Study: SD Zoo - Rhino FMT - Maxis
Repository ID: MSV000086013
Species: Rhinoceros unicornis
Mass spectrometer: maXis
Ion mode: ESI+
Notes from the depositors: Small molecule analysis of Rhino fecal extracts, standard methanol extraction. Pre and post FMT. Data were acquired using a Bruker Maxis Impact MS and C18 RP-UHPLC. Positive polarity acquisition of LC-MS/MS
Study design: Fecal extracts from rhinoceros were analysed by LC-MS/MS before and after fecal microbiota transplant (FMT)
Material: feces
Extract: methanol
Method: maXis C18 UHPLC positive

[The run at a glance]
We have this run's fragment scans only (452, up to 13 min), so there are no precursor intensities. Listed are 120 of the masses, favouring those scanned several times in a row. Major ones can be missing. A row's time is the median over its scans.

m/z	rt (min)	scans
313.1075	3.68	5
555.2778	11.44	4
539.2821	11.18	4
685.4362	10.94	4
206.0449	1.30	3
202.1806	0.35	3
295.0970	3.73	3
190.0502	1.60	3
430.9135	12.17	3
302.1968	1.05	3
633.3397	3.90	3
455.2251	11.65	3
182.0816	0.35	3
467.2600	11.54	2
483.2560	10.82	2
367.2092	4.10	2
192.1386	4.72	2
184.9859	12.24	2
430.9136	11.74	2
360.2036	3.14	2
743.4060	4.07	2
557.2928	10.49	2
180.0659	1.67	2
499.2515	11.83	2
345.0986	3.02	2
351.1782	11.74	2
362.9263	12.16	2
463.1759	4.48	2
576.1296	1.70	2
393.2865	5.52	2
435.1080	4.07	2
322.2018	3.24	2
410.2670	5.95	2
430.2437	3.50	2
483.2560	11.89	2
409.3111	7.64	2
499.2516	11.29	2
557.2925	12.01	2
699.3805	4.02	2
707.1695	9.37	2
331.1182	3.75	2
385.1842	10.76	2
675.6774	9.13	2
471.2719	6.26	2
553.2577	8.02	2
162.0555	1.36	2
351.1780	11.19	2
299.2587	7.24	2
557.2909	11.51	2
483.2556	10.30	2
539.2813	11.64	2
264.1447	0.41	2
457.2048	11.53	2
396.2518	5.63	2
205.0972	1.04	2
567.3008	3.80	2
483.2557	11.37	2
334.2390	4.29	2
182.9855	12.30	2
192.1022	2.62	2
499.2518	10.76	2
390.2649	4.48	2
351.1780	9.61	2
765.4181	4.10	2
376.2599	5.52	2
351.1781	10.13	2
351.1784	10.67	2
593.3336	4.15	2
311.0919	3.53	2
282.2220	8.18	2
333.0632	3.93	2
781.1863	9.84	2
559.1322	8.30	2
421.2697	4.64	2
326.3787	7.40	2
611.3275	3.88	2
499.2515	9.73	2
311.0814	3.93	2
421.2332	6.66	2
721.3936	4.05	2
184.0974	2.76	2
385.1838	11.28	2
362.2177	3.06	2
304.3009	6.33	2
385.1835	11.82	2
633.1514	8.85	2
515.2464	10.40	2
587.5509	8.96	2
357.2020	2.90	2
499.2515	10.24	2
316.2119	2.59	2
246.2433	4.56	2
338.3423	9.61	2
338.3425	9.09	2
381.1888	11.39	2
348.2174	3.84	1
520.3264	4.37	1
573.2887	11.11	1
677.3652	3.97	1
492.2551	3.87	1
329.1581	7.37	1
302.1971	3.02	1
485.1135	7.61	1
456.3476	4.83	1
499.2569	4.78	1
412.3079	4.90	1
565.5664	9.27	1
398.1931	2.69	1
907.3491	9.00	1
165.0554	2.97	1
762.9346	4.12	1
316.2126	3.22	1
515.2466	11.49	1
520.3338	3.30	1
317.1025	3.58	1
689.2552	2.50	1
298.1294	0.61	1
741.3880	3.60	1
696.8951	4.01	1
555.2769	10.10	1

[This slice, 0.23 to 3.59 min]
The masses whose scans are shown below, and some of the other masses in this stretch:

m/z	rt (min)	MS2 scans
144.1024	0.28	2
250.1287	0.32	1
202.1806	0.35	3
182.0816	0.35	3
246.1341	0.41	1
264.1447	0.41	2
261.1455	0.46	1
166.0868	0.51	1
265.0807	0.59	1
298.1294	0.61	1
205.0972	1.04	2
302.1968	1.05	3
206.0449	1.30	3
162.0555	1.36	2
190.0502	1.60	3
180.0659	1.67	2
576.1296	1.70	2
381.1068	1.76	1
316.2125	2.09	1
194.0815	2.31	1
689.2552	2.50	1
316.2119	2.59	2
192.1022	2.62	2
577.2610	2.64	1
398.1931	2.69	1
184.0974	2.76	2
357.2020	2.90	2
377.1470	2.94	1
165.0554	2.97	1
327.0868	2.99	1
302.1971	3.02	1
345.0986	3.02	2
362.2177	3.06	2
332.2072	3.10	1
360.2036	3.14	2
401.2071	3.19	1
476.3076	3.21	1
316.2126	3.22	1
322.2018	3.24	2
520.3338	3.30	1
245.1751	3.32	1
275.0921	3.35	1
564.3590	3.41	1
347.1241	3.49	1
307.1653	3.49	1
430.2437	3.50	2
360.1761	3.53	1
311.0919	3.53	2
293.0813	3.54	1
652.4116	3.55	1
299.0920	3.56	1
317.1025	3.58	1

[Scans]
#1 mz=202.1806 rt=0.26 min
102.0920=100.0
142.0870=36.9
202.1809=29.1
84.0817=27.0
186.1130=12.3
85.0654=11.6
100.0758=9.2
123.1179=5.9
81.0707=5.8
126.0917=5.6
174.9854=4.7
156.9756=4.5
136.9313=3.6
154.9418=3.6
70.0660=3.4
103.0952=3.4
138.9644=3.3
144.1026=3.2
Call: [M+H]+ of C11H23NO2; best candidate, uncertain: 4-Hydroxy-1-(2-hydroxyethyl)-2,2,6,6-tetramethylpiperidine, CC1(C)CC(O)CC(C)(C)N1CCO.
Peak assignments:
- m/z 81.0707 C6H9+
- m/z 84.0817 C5H10N+ (loss of C6H14O2)
- m/z 85.0654 C5H9O+ (loss of C6H15NO)
- m/z 100.0758 C5H10NO+ (loss of C6H14O)
- m/z 102.0920 C5H12NO+ (loss of C6H12O)
- m/z 123.1179 C9H15+
- m/z 202.1809 C11H24NO2+ (precursor)
Possible structures for C11H23NO2 [M+H]+ (probability):
- 4-Hydroxy-1-(2-hydroxyethyl)-2,2,6,6-tetramethylpiperidine, CC1(C)CC(O)CC(C)(C)N1CCO, p=0.50
- 1-(2-hydroxyethyl)-2,2,5,5-tetramethylpiperidin-4-ol, CC1(C)CN(CCO)C(C)(C)CC1O, p=0.03
- not listed, p=0.47

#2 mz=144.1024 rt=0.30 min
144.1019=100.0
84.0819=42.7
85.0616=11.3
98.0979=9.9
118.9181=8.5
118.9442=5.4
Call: Ion formula C7H14NO2+; adduct and structure open.
Peak assignments:
- m/z 84.0819 C5H10N+ (loss of C2H4O2)
- m/z 144.1019 C7H14NO2+ (precursor)

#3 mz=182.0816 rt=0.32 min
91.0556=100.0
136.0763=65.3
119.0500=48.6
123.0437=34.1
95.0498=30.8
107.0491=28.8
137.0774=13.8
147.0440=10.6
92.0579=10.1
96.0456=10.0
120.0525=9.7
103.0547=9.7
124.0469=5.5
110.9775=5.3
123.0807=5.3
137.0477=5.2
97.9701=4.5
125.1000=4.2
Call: [M+H]+ of C9H11NO3. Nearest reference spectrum Tyrosine, NC(Cc1ccc(O)cc1)C(=O)O; the fit is partial, so an isomer is as likely. Could also be 3-Hydroxyphenylalanine (NC(Cc1cccc(O)c1)C(=O)O).
Peak assignments:
- m/z 91.0556 C7H7+ (loss of C2H5NO3)
- m/z 95.0498 C6H7O+ (loss of C3H5NO2)
- m/z 103.0547 C8H7+ (loss of CH5NO3)
- m/z 107.0491 C7H7O+ (loss of C2H5NO2)
- m/z 119.0500 C8H7O+ (loss of CH5NO2)
- m/z 136.0763 C8H10NO+ (loss of CH2O2)
- m/z 147.0440 C9H7O2+ (loss of H2O + NH3)

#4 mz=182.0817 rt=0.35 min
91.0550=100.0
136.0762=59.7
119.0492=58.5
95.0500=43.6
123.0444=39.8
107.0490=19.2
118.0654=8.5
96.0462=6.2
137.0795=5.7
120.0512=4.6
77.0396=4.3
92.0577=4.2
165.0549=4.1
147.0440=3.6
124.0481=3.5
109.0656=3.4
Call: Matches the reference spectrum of Tyrosine. Formula C9H11NO3, ion [M+H]+, structure NC(Cc1ccc(O)cc1)C(=O)O.
Peak assignments:
- m/z 77.0396 C6H5+ phenyl
- m/z 91.0550 C7H7+ benzyl/tropylium
- m/z 95.0500 C6H7O+ (loss of C3H5NO2)
- m/z 107.0490 C7H7O+ hydroxybenzyl
- m/z 109.0656 C7H9O+ (loss of C2H3NO2)
- m/z 118.0654 C8H8N+ (loss of CH2O2 + H2O)
- m/z 119.0492 C8H7O+ (loss of CH5NO2)
- m/z 136.0762 C8H10NO+ tyrosine immonium
- m/z 147.0440 C9H7O2+ (loss of H2O + NH3)
- m/z 165.0549 C9H9O3+ (loss of NH3)

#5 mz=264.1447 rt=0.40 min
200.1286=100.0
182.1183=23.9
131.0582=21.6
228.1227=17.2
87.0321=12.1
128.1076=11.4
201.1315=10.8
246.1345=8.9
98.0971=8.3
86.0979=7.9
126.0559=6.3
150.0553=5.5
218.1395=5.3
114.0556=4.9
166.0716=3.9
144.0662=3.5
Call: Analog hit: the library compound | CC(C)(C)C(N)C(=O)OCC(=O)C(O)C(O)C(O)CO | [M+H]+ | delta -30.0106 | -CH2O. Ion C11H22NO6+, neutral C11H21NO6. The scaffold is a hypothesis.
Peak assignments:
- m/z 98.0971 C6H12N+ (loss of C5H10O6)
- m/z 126.0559 C6H8NO2+
- m/z 128.1076 C7H14NO+ (loss of C4H8O5)
- m/z 182.1183 C10H16NO2+
- m/z 200.1286 C10H18NO3+ (loss of CH2O2 + H2O)
- m/z 218.1395 C10H20NO4+ (loss of CH2O2)
- m/z 228.1227 C11H18NO4+ (loss of 2 H2O)
- m/z 246.1345 C11H20NO5+ (loss of H2O)

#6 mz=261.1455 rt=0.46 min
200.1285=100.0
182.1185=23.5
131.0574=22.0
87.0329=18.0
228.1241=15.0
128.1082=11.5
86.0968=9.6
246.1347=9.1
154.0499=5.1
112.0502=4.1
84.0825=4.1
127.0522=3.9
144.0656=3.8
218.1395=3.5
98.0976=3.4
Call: Tentative composition C11H21N2O5+.
Peak assignments:
- m/z 86.0968 C5H12N+ (loss of C6H9NO5)
- m/z 128.1082 C7H14NO+ (loss of C4H7NO4)
- m/z 182.1185 C10H16NO2+ (loss of CH5NO3)
- m/z 200.1285 C10H18NO3+ (loss of CH3NO2)

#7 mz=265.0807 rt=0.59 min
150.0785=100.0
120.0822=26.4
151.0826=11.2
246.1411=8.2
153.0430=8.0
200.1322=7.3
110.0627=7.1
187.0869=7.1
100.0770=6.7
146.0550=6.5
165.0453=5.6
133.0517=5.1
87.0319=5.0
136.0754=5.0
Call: [M+Na]+ of C10H14N2O5; a weak lead is 5-Methyl-3-deoxyuridine, Cc1cn(C2OC(CO)CC2O)c(=O)[nH]c1=O or something close to it. Another ion of the same compound would help confirm this.
Peak assignments:
- m/z 100.0770 C5H10NO+ (loss of C5H4NNaO4)
- m/z 120.0822 C8H10N+ (loss of C2H4NNaO5)
- m/z 136.0754 C8H10NO+ (loss of C2H4NNaO4)
- m/z 150.0785 C8H10N2O+•

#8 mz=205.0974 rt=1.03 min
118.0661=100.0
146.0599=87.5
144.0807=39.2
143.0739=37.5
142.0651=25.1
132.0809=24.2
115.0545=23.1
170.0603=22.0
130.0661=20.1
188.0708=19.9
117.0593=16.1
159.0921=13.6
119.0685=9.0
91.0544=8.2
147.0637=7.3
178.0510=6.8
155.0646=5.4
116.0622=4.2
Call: Putatively Tryptophan (C11H12N2O2, [M+H]+): NC(Cc1c[nH]c2ccccc12)C(=O)O.
Peak assignments:
- m/z 91.0544 C7H7+ (loss of C4H6N2O2)
- m/z 115.0545 C9H7+ (loss of C2H6N2O2)
- m/z 118.0661 C8H8N+ (loss of C3H5NO2)
- m/z 130.0661 C9H8N+ indolylmethyl (quinolinium)
- m/z 132.0809 C9H10N+ (loss of C2H3NO2)
- m/z 142.0651 C10H8N+ (loss of CH5NO2)
- m/z 143.0739 C10H9N+•
- m/z 144.0807 C10H10N+ (loss of CH3NO2)
- m/z 146.0599 C9H8NO+ (loss of C2H5NO)
- m/z 159.0921 C10H11N2+ tryptophan immonium
- m/z 170.0603 C11H8NO+ (loss of H2O + NH3)
- m/z 188.0708 C11H10NO2+ (loss of NH3)

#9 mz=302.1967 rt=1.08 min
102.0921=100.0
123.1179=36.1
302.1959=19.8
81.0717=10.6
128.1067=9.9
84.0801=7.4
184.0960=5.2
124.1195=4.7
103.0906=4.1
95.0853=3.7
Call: [M+H]+ of C15H27NO5; best candidate, uncertain: CC1(C)CC(OC(=O)CCC(=O)O)CC(C)(C)N1CCO.
Peak assignments:
- m/z 84.0801 C5H10N+
- m/z 102.0921 C5H12NO+
- m/z 123.1179 C9H15+ (loss of C6H13NO5)
- m/z 128.1067 C7H14NO+ (loss of C8H14O4)
- m/z 302.1959 C15H28NO5+ (precursor)
Possible structures for C15H27NO5 [M+H]+ (probability):
- CC1(C)CC(OC(=O)CCC(=O)O)CC(C)(C)N1CCO, p=0.65
- CC1(C)CC(O)CC(C)(C)N1CCOC(=O)CCC(=O)O, p=0.05
- CCON1C(C)(C)CC(OC(=O)CCC(=O)O)CC1(C)C, p=0.04
- CC(O)N1C(C)(C)CC(OC(=O)CCC(=O)O)CC1(C)C, p=0.03
- not listed, p=0.23

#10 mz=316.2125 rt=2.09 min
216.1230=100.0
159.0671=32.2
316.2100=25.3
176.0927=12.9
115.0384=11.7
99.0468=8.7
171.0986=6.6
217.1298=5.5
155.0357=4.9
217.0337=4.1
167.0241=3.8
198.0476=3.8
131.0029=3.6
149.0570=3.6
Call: Tentative composition C16H30NO5+. This spectrum alone may not be enough to confirm it.
Peak assignments:
- m/z 176.0927 C7H14NO4+ (loss of C9H16O)
- m/z 216.1230 C10H18NO4+ (loss of C6H12O)
- m/z 316.2100 C16H30NO5+ (precursor)
Possible structures for C16H29NO5 [M+H]+ (probability):
- COC(=O)CCC(=O)OCCN1C(C)(C)CC(O)CC1(C)C, p=0.50
- not listed, p=0.50

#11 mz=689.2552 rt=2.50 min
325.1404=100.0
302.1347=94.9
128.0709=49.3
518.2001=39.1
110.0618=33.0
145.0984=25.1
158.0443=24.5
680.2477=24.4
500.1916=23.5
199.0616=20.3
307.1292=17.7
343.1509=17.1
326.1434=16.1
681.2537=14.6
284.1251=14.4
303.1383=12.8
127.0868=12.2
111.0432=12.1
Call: Unassigned.

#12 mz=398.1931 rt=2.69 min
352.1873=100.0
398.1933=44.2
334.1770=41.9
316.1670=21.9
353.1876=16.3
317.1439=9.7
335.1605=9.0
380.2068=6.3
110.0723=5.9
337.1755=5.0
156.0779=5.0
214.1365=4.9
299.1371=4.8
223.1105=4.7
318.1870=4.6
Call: Tentative composition C18H28N3O7+.
Peak assignments:
- m/z 110.0723 C5H8N3+
- m/z 156.0779 C6H10N3O2+
- m/z 316.1670 C17H22N3O3+
- m/z 334.1770 C17H24N3O4+ (loss of CH2O2 + H2O)
- m/z 335.1605 C17H23N2O5+ (loss of CH5NO2)
- m/z 337.1755 C17H25N2O5+ (loss of CH3NO2)
- m/z 352.1873 C17H26N3O5+ (loss of CH2O2)
- m/z 398.1933 C18H28N3O7+ (precursor)

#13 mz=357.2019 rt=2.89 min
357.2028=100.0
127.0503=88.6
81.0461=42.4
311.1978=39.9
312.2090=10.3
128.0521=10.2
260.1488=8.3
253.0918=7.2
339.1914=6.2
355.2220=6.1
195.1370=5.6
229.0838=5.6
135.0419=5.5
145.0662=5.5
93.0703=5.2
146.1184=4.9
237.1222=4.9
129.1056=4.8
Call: Tentative composition C17H29N2O6+.
Peak assignments:
- m/z 81.0461 C4H5N2+
- m/z 93.0703 C7H9+
- m/z 127.0503 C5H7N2O2+
- m/z 145.0662 C10H9O+
- m/z 146.1184 C7H16NO2+
- m/z 229.0838 C9H13N2O5+ (loss of C8H16O)
- m/z 260.1488 C12H22NO5+ (loss of C5H7NO)
- m/z 311.1978 C16H27N2O4+ (loss of CH2O2)
- m/z 339.1914 C17H27N2O5+ (loss of H2O)
- m/z 357.2028 C17H29N2O6+ (precursor)

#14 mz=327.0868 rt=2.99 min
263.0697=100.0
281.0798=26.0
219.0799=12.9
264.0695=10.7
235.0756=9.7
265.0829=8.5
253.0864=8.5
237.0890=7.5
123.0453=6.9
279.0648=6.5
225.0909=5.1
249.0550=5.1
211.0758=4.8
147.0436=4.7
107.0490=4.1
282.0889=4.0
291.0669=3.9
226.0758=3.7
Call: Ion C18H15O6+, likely [M+H]+ of C18H14O6; structure open.
Peak assignments:
- m/z 107.0490 C7H7O+
- m/z 211.0758 C14H11O2+ (loss of C4H4O4)
- m/z 225.0909 C15H13O2+ (loss of C3H2O4)
- m/z 235.0756 C16H11O2+ (loss of C2H4O4)
- m/z 249.0550 C16H9O3+ (loss of C2H6O3)
- m/z 253.0864 C16H13O3+ (loss of C2H2O3)
- m/z 263.0697 C17H11O3+ (loss of CH2O2 + H2O)
- m/z 279.0648 C17H11O4+ (loss of CH4O2)

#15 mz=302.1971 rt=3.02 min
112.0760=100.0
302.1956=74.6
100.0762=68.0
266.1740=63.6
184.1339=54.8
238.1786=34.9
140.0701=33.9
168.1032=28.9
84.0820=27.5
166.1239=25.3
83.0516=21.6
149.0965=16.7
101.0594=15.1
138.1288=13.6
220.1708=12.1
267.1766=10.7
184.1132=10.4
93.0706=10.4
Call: Ion C15H28NO5+, likely [M+H]+ of C15H27NO5; structure open.
Peak assignments:
- m/z 84.0820 C5H10N+
- m/z 93.0706 C7H9+
- m/z 100.0762 C5H10NO+
- m/z 101.0594 C5H9O2+
- m/z 112.0760 C6H10NO+ (loss of C9H18O4)
- m/z 138.1288 C9H16N+ (loss of C6H12O5)
- m/z 149.0965 C10H13O+
- m/z 166.1239 C10H16NO+ (loss of C5H12O4)
- m/z 168.1032 C9H14NO2+ (loss of C6H14O3)
- m/z 184.1132 C13H14N+
- m/z 184.1339 C10H18NO2+ (loss of C5H10O3)
- m/z 220.1708 C14H22NO+
- m/z 302.1956 C15H28NO5+ (precursor)

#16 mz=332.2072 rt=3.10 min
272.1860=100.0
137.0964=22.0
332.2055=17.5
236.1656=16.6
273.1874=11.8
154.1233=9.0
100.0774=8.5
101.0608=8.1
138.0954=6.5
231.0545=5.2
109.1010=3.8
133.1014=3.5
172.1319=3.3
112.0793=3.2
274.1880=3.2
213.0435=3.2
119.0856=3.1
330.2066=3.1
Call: Ion C16H30NO6+, likely [M+H]+ of C16H29NO6; structure open.
Peak assignments:
- m/z 101.0608 C5H9O2+
- m/z 137.0964 C9H13O+ (loss of C7H17NO5)
- m/z 154.1233 C9H16NO+ (loss of C7H14O5)
- m/z 236.1656 C14H22NO2+
- m/z 272.1860 C14H26NO4+ (loss of C2H4O2)
- m/z 332.2055 C16H30NO6+ (precursor)

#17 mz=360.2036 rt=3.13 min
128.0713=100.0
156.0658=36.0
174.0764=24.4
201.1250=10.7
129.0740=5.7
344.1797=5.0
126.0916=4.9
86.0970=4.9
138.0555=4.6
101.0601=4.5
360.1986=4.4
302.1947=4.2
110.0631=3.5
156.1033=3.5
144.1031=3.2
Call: Ion C17H30NO7+, likely [M+H]+ of C17H29NO7; structure open.
Peak assignments:
- m/z 86.0970 C5H12N+
- m/z 101.0601 C5H9O2+
- m/z 126.0916 C7H12NO+
- m/z 128.0713 C6H10NO2+
- m/z 138.0555 C7H8NO2+
- m/z 156.0658 C7H10NO3+
- m/z 174.0764 C7H12NO4+ (loss of C10H18O3)

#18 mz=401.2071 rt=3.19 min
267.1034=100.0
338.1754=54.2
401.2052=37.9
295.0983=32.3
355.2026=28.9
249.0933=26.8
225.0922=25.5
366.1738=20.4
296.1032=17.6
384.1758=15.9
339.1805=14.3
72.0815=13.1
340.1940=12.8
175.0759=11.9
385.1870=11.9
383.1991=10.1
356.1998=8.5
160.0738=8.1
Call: Tentative composition C22H29N2O5+.
Peak assignments:
- m/z 72.0815 C4H10N+
- m/z 175.0759 C11H11O2+
- m/z 225.0922 C15H13O2+ (loss of C7H16N2O3)
- m/z 267.1034 C17H15O3+ (loss of C5H14N2O2)
- m/z 338.1754 C21H24NO3+ (loss of CH5NO2)
- m/z 340.1940 C21H26NO3+ (loss of CH3NO2)
- m/z 355.2026 C21H27N2O3+ (loss of CH2O2)
- m/z 366.1738 C22H24NO4+ (loss of H2O + NH3)
- m/z 383.1991 C22H27N2O4+ (loss of H2O)
- m/z 401.2052 C22H29N2O5+ (precursor)

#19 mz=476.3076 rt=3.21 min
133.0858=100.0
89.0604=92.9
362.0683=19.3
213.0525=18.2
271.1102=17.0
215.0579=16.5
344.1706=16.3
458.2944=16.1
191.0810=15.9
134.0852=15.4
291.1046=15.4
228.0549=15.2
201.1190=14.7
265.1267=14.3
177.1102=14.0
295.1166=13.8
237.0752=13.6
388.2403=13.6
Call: [M+NH4]+ of C20H42O11, probably decaethylene glycol, OCCOCCOCCOCCOCCOCCOCCOCCOCCOCCO.

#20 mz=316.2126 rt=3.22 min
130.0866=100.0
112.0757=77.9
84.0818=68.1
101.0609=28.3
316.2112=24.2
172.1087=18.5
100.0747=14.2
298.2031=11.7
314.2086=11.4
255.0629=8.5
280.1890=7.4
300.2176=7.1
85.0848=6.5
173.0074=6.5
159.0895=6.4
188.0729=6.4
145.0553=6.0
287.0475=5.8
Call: Ion C16H30NO5+, likely [M+H]+ of C16H29NO5; structure open.
Peak assignments:
- m/z 84.0818 C5H10N+
- m/z 101.0609 C5H9O2+
- m/z 112.0757 C6H10NO+
- m/z 130.0866 C6H12NO2+ (loss of C10H18O3)
- m/z 298.2031 C16H28NO4+ (loss of H2O)

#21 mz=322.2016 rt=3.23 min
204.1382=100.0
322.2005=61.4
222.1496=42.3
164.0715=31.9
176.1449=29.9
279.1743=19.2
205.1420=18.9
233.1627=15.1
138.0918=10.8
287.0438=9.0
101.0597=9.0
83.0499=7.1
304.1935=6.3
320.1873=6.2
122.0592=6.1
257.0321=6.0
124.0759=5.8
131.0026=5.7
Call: Tentative composition C18H28NO4+.
Peak assignments:
- m/z 83.0499 C5H7O+
- m/z 101.0597 C5H9O2+
- m/z 124.0759 C7H10NO+ (loss of C11H18O3)
- m/z 138.0918 C8H12NO+ (loss of C10H16O3)
- m/z 164.0715 C9H10NO2+ (loss of C9H18O2)
- m/z 176.1449 C12H18N+ (loss of C6H10O4)
- m/z 204.1382 C13H18NO+ (loss of C5H10O3)
- m/z 222.1496 C13H20NO2+ (loss of C5H8O2)
- m/z 304.1935 C18H26NO3+ (loss of H2O)
- m/z 322.2005 C18H28NO4+ (precursor)
Possible structures for C18H27NO4 [M+H]+ (probability):
- CCCCCCC1=CC(=NOC(=O)CCCOC)C(C)=CC1=O, p=0.12
- not listed, p=0.88

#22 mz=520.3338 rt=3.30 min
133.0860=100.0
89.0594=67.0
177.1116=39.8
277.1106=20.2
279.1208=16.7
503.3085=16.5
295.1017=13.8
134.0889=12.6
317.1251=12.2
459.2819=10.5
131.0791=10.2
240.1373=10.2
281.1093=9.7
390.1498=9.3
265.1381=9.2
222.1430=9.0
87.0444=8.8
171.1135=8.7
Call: [M+NH4]+ of C22H46O12, probably undecaethylene glycol, OCCOCCOCCOCCOCCOCCOCCOCCOCCOCCOCCO.
Peak assignments:
- m/z 87.0444 C4H7O2+
- m/z 89.0594 C4H9O2+
- m/z 133.0860 C6H13O3+
- m/z 240.1373 C13H20O4+•
- m/z 459.2819 C20H43O11+ (loss of C2H7NO)
- m/z 503.3085 C22H47O12+ (loss of NH3)
Possible structures for C22H46O12 [M+NH4]+ (probability):
- undecaethylene glycol, OCCOCCOCCOCCOCCOCCOCCOCCOCCOCCOCCO, p=0.85
- CCOC(O)COCCOCCOCCOCCOCCOCCOCCOCCOCCO, p=0.04
- not listed, p=0.11

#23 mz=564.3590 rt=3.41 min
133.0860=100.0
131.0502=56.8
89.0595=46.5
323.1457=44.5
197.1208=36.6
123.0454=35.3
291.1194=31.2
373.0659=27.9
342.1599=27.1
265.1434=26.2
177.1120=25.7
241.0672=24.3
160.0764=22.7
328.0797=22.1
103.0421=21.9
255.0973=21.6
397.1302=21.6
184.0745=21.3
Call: Tentative composition C24H54NO13+.
Peak assignments:
- m/z 89.0595 C4H9O2+
- m/z 131.0502 C9H7O+
- m/z 133.0860 C6H13O3+
- m/z 160.0764 C10H10NO+
- m/z 177.1120 C8H17O4+
- m/z 197.1208 C14H15N+•
- m/z 265.1434 C15H21O4+

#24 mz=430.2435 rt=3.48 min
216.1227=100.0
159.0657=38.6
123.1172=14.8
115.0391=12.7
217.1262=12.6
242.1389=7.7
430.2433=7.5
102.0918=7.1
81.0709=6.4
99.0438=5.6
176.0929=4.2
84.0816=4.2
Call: [M+H]+ of C21H35NO8, probably COC(=O)CCC(=O)OCCN1C(C)(C)CC(OC(=O)CCC(=O)OC)CC1(C)C.
Peak assignments:
- m/z 81.0709 C6H9+
- m/z 84.0816 C5H10N+ tetrahydropyridinium (piperidine type)
- m/z 99.0438 C5H7O2+
- m/z 102.0918 C5H12NO+
- m/z 115.0391 C5H7O3+
- m/z 123.1172 C9H15+
- m/z 159.0657 C7H11O4+
- m/z 176.0929 C7H14NO4+
- m/z 216.1227 C10H18NO4+
- m/z 242.1389 C12H20NO4+ (loss of C9H16O4)
- m/z 430.2433 C21H36NO8+ (precursor)
Possible structures for C21H35NO8 [M+H]+ (probability):
- COC(=O)CCC(=O)OCCN1C(C)(C)CC(OC(=O)CCC(=O)OC)CC1(C)C, p=0.78
- not listed, p=0.22

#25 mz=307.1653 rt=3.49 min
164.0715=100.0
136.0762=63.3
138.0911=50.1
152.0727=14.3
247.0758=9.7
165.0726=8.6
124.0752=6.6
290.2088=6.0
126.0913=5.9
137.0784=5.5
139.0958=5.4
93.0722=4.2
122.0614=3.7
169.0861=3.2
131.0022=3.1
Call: Ion formula C16H23N2O4+; adduct and structure open. This scan alone may not settle the call.
Peak assignments:
- m/z 124.0752 C7H10NO+ (loss of C9H13NO3)
- m/z 126.0913 C7H12NO+ (loss of C9H11NO3)
- m/z 136.0762 C8H10NO+ (loss of C8H13NO3)
- m/z 138.0911 C8H12NO+ (loss of C8H11NO3)
- m/z 164.0715 C9H10NO2+ (loss of C7H13NO2)

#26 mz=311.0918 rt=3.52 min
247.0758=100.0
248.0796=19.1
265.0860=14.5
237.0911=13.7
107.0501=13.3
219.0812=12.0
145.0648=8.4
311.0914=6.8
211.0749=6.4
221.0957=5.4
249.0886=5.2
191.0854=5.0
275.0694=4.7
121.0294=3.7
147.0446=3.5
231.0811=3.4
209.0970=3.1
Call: Ion C18H15O5+, likely [M+H]+ of C18H14O5; structure open.
Peak assignments:
- m/z 107.0501 C7H7O+
- m/z 145.0648 C10H9O+ (loss of C8H6O4)
- m/z 191.0854 C15H11+ (loss of C3H4O5)
- m/z 211.0749 C14H11O2+ (loss of C4H4O3)
- m/z 219.0812 C16H11O+ (loss of C2H4O4)
- m/z 221.0957 C16H13O+ (loss of C2H2O4)
- m/z 237.0911 C16H13O2+ (loss of C2H2O3)
- m/z 247.0758 C17H11O2+ (loss of CH2O2 + H2O)
- m/z 265.0860 C17H13O3+ (loss of CH2O2)
- m/z 311.0914 C18H15O5+ (precursor)

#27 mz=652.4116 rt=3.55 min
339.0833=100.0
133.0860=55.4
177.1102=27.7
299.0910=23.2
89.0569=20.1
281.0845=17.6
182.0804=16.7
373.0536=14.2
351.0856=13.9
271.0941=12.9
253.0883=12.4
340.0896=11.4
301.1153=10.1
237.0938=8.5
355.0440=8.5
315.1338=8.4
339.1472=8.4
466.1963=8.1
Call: Tentative composition C28H62NO15+.

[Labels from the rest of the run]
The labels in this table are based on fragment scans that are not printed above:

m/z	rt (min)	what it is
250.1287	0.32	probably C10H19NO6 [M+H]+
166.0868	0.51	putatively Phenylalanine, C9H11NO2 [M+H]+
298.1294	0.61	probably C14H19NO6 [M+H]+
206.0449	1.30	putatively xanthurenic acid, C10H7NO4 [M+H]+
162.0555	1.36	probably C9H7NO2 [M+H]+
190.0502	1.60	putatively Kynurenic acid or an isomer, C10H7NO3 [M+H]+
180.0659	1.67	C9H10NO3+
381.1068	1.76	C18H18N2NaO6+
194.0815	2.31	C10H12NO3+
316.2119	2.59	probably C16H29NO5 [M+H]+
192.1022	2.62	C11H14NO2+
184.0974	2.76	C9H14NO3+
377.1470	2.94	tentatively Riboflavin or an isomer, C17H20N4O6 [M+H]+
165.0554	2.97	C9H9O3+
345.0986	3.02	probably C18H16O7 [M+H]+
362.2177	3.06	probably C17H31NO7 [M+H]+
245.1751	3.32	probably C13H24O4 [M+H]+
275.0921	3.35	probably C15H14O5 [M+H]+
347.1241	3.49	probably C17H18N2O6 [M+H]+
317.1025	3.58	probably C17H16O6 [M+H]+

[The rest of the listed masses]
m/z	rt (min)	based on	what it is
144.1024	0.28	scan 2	C7H14NO2+
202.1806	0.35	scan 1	tentatively 4-Hydroxy-1-(2-hydroxyethyl)-2,2,6,6-tetramethylpiperidine, C11H23NO2 [M+H]+, usually a lab contaminant
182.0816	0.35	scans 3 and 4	putatively Tyrosine, C9H11NO3 [M+H]+
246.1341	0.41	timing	probably [M+H-H2O]+ of the molecule that gives 264.1447 (C11H21NO6)
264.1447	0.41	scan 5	probably C11H21NO6 [M+H]+
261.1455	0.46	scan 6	tentatively C11H21N2O5+
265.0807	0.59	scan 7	tentatively 5-Methyl-3-deoxyuridine or an isomer, C10H14N2O5 [M+Na]+
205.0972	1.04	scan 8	putatively Tryptophan, C11H12N2O2 [M+H]+
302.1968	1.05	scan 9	tentatively CC1(C)CC(OC(=O)CCC(=O)O)CC(C)(C)N1CCO, C15H27NO5 [M+H]+, usually a lab contaminant
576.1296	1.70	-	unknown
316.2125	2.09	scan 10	tentatively C16H30NO5+
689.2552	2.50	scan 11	unknown
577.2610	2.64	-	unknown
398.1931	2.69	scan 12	tentatively C18H28N3O7+
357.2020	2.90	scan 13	tentatively C17H29N2O6+
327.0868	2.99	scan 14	probably C18H14O6 [M+H]+
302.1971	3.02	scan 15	probably C15H27NO5 [M+H]+
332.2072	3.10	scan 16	probably C16H29NO6 [M+H]+
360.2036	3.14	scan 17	probably C17H29NO7 [M+H]+
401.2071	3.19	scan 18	tentatively C22H29N2O5+
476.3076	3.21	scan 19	likely decaethylene glycol, C20H42O11 [M+NH4]+, usually a lab contaminant
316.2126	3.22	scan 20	probably C16H29NO5 [M+H]+
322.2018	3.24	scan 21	tentatively C18H28NO4+
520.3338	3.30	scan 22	likely undecaethylene glycol, C22H46O12 [M+NH4]+, usually a lab contaminant
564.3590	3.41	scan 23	tentatively C24H54NO13+
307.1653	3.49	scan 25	probably C16H23N2O4+
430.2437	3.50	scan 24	likely COC(=O)CCC(=O)OCCN1C(C)(C)CC(OC(=O)CCC(=O)OC)CC1(C)C, C21H35NO8 [M+H]+, usually a lab contaminant
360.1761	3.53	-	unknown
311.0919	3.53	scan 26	probably C18H14O5 [M+H]+
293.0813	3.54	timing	probably [M+H-H2O]+ of the molecule that gives 311.0919 (C18H14O5)
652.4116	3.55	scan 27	tentatively C28H62NO15+
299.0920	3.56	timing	probably [M+H-H2O]+ of the molecule that gives 317.1025 (C17H16O6)

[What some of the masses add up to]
- At 0.41 min, 2 masses probably come from one molecule, C11H21NO6: 264.1447 [M+H]+ and 246.1341 [M+H-H2O]+.
- At 3.53 min, 2 masses probably come from one molecule, C18H14O5: 311.0919 [M+H]+ and 293.0813 [M+H-H2O]+.
- At 3.58 min, 2 masses probably come from one molecule, C17H16O6: 317.1025 [M+H]+ and 299.0920 [M+H-H2O]+.